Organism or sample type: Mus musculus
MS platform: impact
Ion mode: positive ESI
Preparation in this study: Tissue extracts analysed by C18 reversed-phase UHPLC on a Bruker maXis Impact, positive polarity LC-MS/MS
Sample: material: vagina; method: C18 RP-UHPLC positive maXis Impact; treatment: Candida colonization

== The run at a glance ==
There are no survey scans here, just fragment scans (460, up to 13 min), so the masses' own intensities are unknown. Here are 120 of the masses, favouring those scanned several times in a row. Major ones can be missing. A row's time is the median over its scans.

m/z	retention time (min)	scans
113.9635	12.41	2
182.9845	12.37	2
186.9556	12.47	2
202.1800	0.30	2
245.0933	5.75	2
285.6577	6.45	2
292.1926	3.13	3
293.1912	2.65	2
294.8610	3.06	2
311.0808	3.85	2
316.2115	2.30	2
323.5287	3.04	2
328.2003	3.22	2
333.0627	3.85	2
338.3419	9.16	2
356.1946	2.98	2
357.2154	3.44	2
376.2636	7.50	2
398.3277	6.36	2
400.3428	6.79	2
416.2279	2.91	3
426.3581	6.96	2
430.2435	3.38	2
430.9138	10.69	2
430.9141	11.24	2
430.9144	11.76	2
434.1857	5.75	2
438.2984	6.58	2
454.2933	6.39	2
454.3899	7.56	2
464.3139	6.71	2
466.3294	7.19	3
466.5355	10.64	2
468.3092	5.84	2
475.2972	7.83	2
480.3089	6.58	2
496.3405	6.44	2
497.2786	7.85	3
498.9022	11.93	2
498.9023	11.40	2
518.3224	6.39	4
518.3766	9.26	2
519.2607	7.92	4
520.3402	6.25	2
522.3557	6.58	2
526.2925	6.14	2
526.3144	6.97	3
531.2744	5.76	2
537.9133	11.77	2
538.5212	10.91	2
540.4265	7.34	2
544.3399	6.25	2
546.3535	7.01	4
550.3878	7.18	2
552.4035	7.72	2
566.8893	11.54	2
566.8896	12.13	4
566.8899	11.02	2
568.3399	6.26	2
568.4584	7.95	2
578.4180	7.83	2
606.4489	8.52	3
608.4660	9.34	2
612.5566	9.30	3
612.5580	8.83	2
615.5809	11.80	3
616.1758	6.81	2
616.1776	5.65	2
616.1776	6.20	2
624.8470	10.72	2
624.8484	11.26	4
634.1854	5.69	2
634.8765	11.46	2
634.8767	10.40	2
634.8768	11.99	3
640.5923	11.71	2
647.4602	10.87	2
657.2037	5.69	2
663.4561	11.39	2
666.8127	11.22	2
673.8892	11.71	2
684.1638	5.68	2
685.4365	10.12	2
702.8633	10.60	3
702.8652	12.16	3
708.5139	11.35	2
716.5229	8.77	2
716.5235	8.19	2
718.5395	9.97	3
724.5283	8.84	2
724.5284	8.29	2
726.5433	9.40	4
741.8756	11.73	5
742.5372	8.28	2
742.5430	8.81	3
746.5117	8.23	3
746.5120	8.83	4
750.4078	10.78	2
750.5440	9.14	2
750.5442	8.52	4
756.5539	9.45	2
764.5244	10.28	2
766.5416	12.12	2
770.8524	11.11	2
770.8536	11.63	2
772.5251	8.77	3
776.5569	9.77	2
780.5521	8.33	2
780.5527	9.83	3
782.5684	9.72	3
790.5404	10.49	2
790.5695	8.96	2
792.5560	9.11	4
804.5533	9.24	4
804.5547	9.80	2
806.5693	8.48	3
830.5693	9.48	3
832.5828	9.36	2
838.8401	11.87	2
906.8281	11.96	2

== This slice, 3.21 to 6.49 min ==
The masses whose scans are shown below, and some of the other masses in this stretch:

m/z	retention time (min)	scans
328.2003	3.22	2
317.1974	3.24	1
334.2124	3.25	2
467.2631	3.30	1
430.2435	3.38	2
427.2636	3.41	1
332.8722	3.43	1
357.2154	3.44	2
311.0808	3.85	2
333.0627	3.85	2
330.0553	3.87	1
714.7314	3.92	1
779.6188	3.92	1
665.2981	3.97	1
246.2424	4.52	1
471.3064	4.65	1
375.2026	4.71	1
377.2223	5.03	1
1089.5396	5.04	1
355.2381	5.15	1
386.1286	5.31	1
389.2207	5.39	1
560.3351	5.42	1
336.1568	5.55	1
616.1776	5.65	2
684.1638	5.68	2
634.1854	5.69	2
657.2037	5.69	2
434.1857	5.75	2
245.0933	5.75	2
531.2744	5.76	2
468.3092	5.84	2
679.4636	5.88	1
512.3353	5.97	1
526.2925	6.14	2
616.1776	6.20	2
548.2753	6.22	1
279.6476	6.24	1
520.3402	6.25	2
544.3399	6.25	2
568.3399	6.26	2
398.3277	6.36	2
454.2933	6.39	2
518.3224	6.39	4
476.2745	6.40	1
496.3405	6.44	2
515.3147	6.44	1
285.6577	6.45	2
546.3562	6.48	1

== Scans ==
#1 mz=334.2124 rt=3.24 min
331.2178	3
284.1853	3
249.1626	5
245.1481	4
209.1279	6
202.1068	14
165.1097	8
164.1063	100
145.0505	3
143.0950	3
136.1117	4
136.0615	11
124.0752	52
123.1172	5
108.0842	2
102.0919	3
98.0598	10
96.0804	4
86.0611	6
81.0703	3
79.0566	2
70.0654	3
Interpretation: C18H28N3O3+; most likely C18H27N3O3 as [M+H]+. No structure assigned.
Chance of each structure for C18H27N3O3 [M+H]+:
O=C1CCCN1C=CCC(CCN1CCCC1=O)N1CCCC1=O (in silico), p=7%
O=C1CCCN1C1CC(N2CCCC2=O)CC(N2CCCC2=O)C1 (in silico), p=3%
other, p=90%
Fragment ions:
m/z 209.1279 C11H17N2O2+
m/z 164.1063 C10H14NO+
m/z 124.0752 C7H10NO+
m/z 123.1172 C9H15+
m/z 98.0598 C5H8NO+
m/z 96.0804 C6H10N+

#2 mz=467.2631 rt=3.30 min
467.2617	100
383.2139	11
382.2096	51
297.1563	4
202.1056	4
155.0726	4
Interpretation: Tentative composition C24H36N4NaO4+.
Chance of each structure for C24H36N4O4 [M+Na]+:
CCCNC(=O)N(C)CC1Oc2ncc(C3=CCCC3)cc2C(=O)N(C(C)CO)CC1C, p=7%
CC(C)NC(=O)N1CCC(CC(=O)O)C(CCN2CC3CC(C2)c2cccc(=O)n2C3)C1, p=4%
other, p=89%
Fragment ions:
m/z 467.2617 C24H36N4NaO4+ precursor
m/z 382.2096 C20H29N3NaO3+
m/z 202.1056 C7H17NNaO4+

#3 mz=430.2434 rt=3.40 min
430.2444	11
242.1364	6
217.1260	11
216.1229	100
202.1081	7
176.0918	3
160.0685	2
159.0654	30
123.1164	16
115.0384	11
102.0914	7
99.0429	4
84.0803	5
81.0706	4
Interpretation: [M+H]+ of C21H35NO8, probably COC(=O)CCC(=O)OCCN1C(C)(C)CC(OC(=O)CCC(=O)OC)CC1(C)C. Likely class: Carboxylic acids and derivatives.
Chance of each structure for C21H35NO8 [M+H]+:
COC(=O)CCC(=O)OCCN1C(C)(C)CC(OC(=O)CCC(=O)OC)CC1(C)C, p=78%
other, p=22%
Fragment ions:
m/z 430.2444 C21H36NO8+ precursor
m/z 216.1229 C10H18NO4+
m/z 202.1081 C9H16NO4+
m/z 159.0654 C7H11O4+ (piece *CCOC(=O)CCC(=O)OC)
m/z 123.1164 C9H15+
m/z 115.0384 C5H7O3+ (piece *C(=O)CCC(=O)OC)
m/z 102.0914 C5H12NO+
m/z 84.0803 C5H10N+ tetrahydropyridinium (piperidine type)
m/z 81.0706 C6H9+

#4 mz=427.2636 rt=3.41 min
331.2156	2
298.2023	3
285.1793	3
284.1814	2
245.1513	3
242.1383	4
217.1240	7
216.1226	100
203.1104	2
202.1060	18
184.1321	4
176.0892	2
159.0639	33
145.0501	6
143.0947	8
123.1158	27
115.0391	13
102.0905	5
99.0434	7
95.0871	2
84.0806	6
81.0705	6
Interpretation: Fragments with one fitting formula: 115.0391 C5H7O3+, 84.0806 C5H10N+, 81.0705 C6H9+.

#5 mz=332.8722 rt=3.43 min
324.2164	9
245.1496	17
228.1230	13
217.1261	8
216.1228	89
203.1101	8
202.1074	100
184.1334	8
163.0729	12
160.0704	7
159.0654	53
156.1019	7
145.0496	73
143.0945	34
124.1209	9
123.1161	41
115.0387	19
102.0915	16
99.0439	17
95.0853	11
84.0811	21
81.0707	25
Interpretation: Fragments with one fitting formula: 123.1161 C9H15+, 115.0387 C5H7O3+, 102.0915 C5H12NO+, 99.0439 C5H7O2+, 95.0853 C7H11+, 84.0811 C5H10N+. Commonly read as 84.0811 (lysine or pipecolate immonium), though other structures fit.

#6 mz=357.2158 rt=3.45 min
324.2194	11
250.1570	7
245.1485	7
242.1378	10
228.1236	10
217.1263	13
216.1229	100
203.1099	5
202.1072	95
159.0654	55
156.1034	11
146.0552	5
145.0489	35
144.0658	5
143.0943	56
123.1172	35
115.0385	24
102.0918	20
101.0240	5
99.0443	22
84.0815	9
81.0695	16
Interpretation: Reads as magnesium adduct ion (MgC17H34N2O2Cl+).

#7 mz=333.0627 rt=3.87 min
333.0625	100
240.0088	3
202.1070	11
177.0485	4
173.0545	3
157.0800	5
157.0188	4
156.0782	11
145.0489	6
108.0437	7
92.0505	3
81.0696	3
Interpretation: Tentatively Sulfadimethoxine, COc1cc(NS(=O)(=O)c2ccc(N)cc2)nc(OC)n1 or a related isomer (C12H14N4O4S, [M+Na]+). Likely class: Benzene and substituted derivatives. This scan alone may not settle the call.
Chance of each structure for C12H14N4O4S [M+Na]+:
Sulfadimethoxine, COc1cc(NS(=O)(=O)c2ccc(N)cc2)nc(OC)n1, p=37%
Sulfadoxine, COc1ncnc(NS(=O)(=O)c2ccc(N)cc2)c1OC, p=27%
sulphamoprine, COc1cc(OC)nc(NS(=O)(=O)c2ccc(N)cc2)n1, p=7%
other, p=29%
Fragment ions:
m/z 333.0625 C12H14N4NaO4S+ precursor
m/z 240.0088 C11H7NNaO2S+
m/z 177.0485 C9H9N2S+
m/z 156.0782 C9H11NNa+
m/z 108.0437 C6H6NO+
m/z 81.0696 C6H9+

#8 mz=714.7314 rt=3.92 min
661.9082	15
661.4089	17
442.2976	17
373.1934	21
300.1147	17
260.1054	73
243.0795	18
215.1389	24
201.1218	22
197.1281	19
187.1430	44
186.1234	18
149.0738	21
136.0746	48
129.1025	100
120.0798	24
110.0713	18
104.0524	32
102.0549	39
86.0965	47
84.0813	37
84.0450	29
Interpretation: Fragments with one fitting formula: 129.1025 C6H13N2O+, 110.0713 C5H8N3+, 102.0549 C4H8NO2+, 86.0965 C5H12N+, 84.0813 C5H10N+, 84.0450 C4H6NO+. Commonly read as 110.0713 (histidine immonium), 86.0965 (leucine or isoleucine immonium), 84.0813 (lysine or pipecolate immonium), though other structures fit.

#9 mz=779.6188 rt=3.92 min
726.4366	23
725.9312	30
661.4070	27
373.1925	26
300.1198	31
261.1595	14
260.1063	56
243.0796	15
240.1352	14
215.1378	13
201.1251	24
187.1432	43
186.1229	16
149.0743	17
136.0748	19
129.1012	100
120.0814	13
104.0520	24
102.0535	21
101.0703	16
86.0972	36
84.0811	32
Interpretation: Fragments with one fitting formula: 120.0814 C8H10N+, 101.0703 C4H9N2O+, 84.0811 C5H10N+. Commonly read as 84.0811 (lysine or pipecolate immonium), though other structures fit.

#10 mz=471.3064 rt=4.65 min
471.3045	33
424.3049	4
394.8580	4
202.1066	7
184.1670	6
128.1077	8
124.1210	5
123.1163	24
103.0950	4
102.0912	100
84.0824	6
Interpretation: C24H43N2O7+; most likely C24H42N2O7 as [M+H]+. No structure assigned.
Fragment ions:
m/z 471.3045 C24H43N2O7+ precursor
m/z 202.1066 C9H16NO4+
m/z 128.1077 C7H14NO+
m/z 123.1163 C9H15+
m/z 102.0912 C5H12NO+

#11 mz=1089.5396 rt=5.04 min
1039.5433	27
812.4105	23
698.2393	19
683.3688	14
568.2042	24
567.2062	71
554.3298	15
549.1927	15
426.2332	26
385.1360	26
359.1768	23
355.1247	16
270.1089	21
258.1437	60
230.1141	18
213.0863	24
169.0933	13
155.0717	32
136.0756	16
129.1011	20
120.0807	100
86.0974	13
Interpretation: Fragments with one fitting formula: 136.0756 C8H10NO+, 120.0807 C8H10N+. Commonly read as 136.0756 (tyrosine immonium), 120.0807 (phenylalanine immonium), though other structures fit.

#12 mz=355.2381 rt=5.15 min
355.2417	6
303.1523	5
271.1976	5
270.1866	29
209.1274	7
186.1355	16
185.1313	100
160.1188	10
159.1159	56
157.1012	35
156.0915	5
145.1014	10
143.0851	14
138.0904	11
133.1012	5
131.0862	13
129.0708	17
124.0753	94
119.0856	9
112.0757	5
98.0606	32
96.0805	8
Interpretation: Tentative composition C22H31N2O2+.
Fragment ions:
m/z 355.2417 C22H31N2O2+ precursor
m/z 159.1159 C12H15+
m/z 157.1012 C12H13+
m/z 145.1014 C11H13+
m/z 143.0851 C11H11+
m/z 138.0904 C8H12NO+
m/z 133.1012 C10H13+
m/z 131.0862 C10H11+
m/z 129.0708 C10H9+
m/z 124.0753 C7H10NO+
m/z 119.0856 C9H11+
m/z 112.0757 C6H10NO+
m/z 98.0606 C5H8NO+
m/z 96.0805 C6H10N+

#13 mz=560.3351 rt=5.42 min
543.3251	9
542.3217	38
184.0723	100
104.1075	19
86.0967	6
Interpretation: C28H51NO8P+; most likely C28H50NO8P as [M+H]+. No structure assigned. Likely class: Glycerophospholipids.
Fragment ions:
m/z 542.3217 C28H49NO7P+
m/z 104.1075 C5H14NO+
m/z 86.0967 C5H12N+

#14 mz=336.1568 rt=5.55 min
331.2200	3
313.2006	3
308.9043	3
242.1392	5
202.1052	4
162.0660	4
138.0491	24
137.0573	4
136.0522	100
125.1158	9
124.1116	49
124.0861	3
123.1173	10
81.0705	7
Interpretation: Tentative composition C15H27ClNO5+.
Chance of each structure for C15H26ClNO5 [M+H]+:
CC1(C)CC(OC(=O)CCC(=O)O)CC(C)(C)N1OCCCl (in silico), p=15%
other, p=85%
Fragment ions:
m/z 242.1392 C12H20NO4+
m/z 136.0522 C5H11ClNO+
m/z 124.1116 C8H14N+
m/z 123.1173 C9H15+
m/z 81.0705 C6H9+

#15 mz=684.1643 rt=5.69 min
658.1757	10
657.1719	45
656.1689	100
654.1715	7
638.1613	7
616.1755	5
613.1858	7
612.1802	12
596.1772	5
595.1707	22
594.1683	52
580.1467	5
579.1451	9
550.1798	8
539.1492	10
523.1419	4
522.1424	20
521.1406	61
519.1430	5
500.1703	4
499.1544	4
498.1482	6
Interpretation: Losses from the precursor: CO to 656.1689. Ranked ion formulas (unconfirmed): C22H38NO21S+, score 0.20.

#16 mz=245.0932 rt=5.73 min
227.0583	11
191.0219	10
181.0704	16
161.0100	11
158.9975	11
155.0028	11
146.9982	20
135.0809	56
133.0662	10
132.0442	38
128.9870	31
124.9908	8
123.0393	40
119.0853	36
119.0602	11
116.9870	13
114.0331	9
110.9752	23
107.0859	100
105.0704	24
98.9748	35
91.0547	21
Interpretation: Fragments with one fitting formula: 135.0809 C9H11O+, 119.0853 C9H11+, 119.0602 C7H7N2+, 107.0859 C8H11+, 105.0704 C8H9+, 91.0547 C7H7+. Commonly read as 91.0547 (benzyl or tropylium), though other structures fit.

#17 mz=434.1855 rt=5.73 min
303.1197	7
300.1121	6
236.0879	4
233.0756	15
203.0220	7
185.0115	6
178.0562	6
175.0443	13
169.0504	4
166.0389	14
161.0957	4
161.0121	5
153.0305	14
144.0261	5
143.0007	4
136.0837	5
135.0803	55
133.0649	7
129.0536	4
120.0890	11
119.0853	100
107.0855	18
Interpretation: Fragments with one fitting formula: 135.0803 C9H11O+, 119.0853 C9H11+, 107.0855 C8H11+.

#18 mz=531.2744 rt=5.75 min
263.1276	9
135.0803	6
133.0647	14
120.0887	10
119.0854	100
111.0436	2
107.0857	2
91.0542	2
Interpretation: Ranked ion formulas (unconfirmed): C25H43N2O8S+, score 0.52. Under C25H43N2O8S+: peaks explained: 263.1276 C15H19O4+, 135.0803 C9H11O+, 133.0647 C9H9O+, 119.0854 C9H11+.

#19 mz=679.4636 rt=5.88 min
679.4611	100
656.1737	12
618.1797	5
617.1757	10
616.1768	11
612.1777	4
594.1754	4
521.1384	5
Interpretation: Tentative composition C33H68NaO12+. This ion alone may not settle the call.

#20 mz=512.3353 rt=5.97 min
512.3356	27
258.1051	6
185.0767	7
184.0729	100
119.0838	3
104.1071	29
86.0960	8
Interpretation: A weak lead: LPC 16:0;O, C24H50NO8P, [M+H]+.
Fragment ions:
m/z 512.3356 C24H51NO8P+ precursor
m/z 184.0729 C5H15NO4P+
m/z 104.1071 C5H14NO+
m/z 86.0960 C5H12N+

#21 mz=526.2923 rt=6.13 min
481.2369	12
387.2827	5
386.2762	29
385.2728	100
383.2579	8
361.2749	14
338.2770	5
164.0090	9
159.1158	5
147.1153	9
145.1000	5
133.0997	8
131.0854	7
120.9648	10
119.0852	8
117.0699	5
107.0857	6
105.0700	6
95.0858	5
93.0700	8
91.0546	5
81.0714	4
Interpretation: [M+H]+ of LPE 22:6, C27H44NO7P (rule-based lipid annotation).
Fragment ions:
m/z 481.2369 C25H38O7P+
m/z 385.2728 C25H37O3+
m/z 383.2579 C25H35O3+
m/z 361.2749 C23H37O3+
m/z 159.1158 C12H15+
m/z 131.0854 C10H11+
m/z 119.0852 C9H11+
m/z 117.0699 C9H9+
m/z 107.0857 C8H11+
m/z 105.0700 C8H9+
m/z 95.0858 C7H11+
m/z 93.0700 C7H9+
m/z 91.0546 C7H7+

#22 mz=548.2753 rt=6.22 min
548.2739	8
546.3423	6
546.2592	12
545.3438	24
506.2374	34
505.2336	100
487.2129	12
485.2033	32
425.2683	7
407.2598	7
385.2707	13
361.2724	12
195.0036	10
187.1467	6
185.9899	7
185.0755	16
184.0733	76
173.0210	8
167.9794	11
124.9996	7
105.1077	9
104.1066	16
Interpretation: Comes out with scan 21, and together they fit one molecule, C27H44NO7P, as [M+H]+ there and [M+Na]+ here. That would make the ion C27H44NNaO7P+.
Fragment ions:
m/z 548.2739 C27H44NNaO7P+ precursor
m/z 505.2336 C25H39NaO7P+
m/z 195.0036 C3H9NaO6P+
m/z 104.1066 C5H14NO+

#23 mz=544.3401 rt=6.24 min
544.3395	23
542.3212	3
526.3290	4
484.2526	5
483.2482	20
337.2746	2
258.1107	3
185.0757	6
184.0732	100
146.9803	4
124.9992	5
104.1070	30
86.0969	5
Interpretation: Likely the lipid LPC 20:4 (C28H50NO7P, [M+H]+).
Fragment ions:
m/z 544.3395 C28H51NO7P+ precursor
m/z 526.3290 C28H49NO6P+
m/z 184.0732 C5H15NO4P+
m/z 124.9992 C2H6O4P+
m/z 104.1070 C5H14NO+
m/z 86.0969 C5H12N+

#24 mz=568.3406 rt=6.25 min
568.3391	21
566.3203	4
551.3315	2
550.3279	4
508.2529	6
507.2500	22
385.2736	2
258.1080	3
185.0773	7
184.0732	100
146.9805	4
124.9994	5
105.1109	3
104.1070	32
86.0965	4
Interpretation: Likely the lipid LPC 22:6 (C30H50NO7P, [M+H]+).
Fragment ions:
m/z 568.3391 C30H51NO7P+ precursor
m/z 184.0732 C5H15NO4P+
m/z 124.9994 C2H6O4P+
m/z 104.1070 C5H14NO+
m/z 86.0965 C5H12N+

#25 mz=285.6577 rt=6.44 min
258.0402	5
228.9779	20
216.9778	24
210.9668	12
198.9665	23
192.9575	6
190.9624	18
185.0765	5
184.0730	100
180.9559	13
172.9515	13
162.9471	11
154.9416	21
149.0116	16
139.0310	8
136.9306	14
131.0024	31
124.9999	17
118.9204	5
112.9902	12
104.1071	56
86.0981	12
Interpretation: Reads as inorganic or metal-containing ion. This scan alone may not settle the call.

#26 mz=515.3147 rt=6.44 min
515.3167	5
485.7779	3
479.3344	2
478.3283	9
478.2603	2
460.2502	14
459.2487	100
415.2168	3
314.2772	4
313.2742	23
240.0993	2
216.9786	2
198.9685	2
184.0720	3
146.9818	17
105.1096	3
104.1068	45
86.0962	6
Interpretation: Fragments with one fitting formula: 104.1068 C5H14NO+, 86.0962 C5H12N+. Commonly read as 104.1068 (choline), though other structures fit.

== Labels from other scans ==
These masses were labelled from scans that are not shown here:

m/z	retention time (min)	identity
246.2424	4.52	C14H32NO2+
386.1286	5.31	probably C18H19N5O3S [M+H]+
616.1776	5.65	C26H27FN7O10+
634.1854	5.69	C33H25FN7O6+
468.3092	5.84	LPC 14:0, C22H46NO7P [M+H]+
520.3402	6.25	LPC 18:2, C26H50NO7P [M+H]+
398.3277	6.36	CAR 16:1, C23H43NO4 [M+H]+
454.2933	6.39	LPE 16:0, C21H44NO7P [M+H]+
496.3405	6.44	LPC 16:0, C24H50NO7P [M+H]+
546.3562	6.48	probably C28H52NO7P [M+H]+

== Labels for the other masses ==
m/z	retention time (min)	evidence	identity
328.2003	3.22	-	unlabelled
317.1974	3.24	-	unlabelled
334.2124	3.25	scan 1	probably C18H27N3O3 [M+H]+
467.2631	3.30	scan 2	tentatively C24H36N4NaO4+
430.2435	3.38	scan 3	likely COC(=O)CCC(=O)OCCN1C(C)(C)CC(OC(=O)CCC(=O)OC)CC1(C)C, C21H35NO8 [M+H]+, usually a lab contaminant
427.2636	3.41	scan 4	unlabelled
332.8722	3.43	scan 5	unlabelled
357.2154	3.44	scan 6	probably a magnesium adduct ion
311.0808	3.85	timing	probably [M+H]+ of the molecule that gives 333.0627 (tentatively Sulfadimethoxine or an isomer), often an added standard
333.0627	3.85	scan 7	tentatively Sulfadimethoxine or an isomer, C12H14N4O4S [M+Na]+, often an added standard
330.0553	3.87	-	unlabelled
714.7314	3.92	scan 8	unlabelled
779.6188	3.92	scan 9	unlabelled
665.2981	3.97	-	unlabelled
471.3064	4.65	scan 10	probably C24H42N2O7 [M+H]+
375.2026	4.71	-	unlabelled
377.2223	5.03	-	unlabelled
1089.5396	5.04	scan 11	unlabelled
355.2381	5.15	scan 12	tentatively C22H31N2O2+
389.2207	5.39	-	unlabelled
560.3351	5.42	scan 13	probably C28H50NO8P [M+H]+
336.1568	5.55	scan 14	tentatively C15H27ClNO5+
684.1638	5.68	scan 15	unlabelled
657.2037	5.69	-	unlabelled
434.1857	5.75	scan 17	unlabelled
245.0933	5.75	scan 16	unlabelled
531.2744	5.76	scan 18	unlabelled
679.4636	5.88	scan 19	tentatively C33H68NaO12+
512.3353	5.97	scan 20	tentatively LPC 16:0;O, C24H50NO8P [M+H]+
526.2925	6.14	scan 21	LPE 22:6, C27H44NO7P [M+H]+
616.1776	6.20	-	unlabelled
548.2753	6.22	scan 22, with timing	probably [M+Na]+ of the molecule that gives 526.2925 (LPE 22:6)
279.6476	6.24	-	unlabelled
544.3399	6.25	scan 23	likely LPC 20:4, C28H50NO7P [M+H]+
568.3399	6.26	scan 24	likely LPC 22:6, C30H50NO7P [M+H]+
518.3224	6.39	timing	probably [M+Na]+ of the molecule that gives 496.3405 (LPC 16:0)
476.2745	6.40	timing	probably [M+Na]+ of the molecule that gives 454.2933 (LPE 16:0)
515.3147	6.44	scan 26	unlabelled
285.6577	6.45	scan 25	probably an inorganic or metal-containing ion

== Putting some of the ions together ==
- At 3.85 min, 2 masses probably come from one molecule, tentatively Sulfadimethoxine or an isomer (C12H14N4O4S), often an added standard: 333.0627 [M+Na]+ and 311.0808 [M+H]+.
- At 6.14 min, 2 masses probably come from one molecule, LPE 22:6 (C27H44NO7P): 526.2925 [M+H]+ and 548.2753 [M+Na]+.
- At 6.39 min, 2 masses probably come from one molecule, LPE 16:0 (C21H44NO7P): 454.2933 [M+H]+ and 476.2745 [M+Na]+.
- At 6.44 min, 2 masses probably come from one molecule, LPC 16:0 (C24H50NO7P): 496.3405 [M+H]+ and 518.3224 [M+Na]+.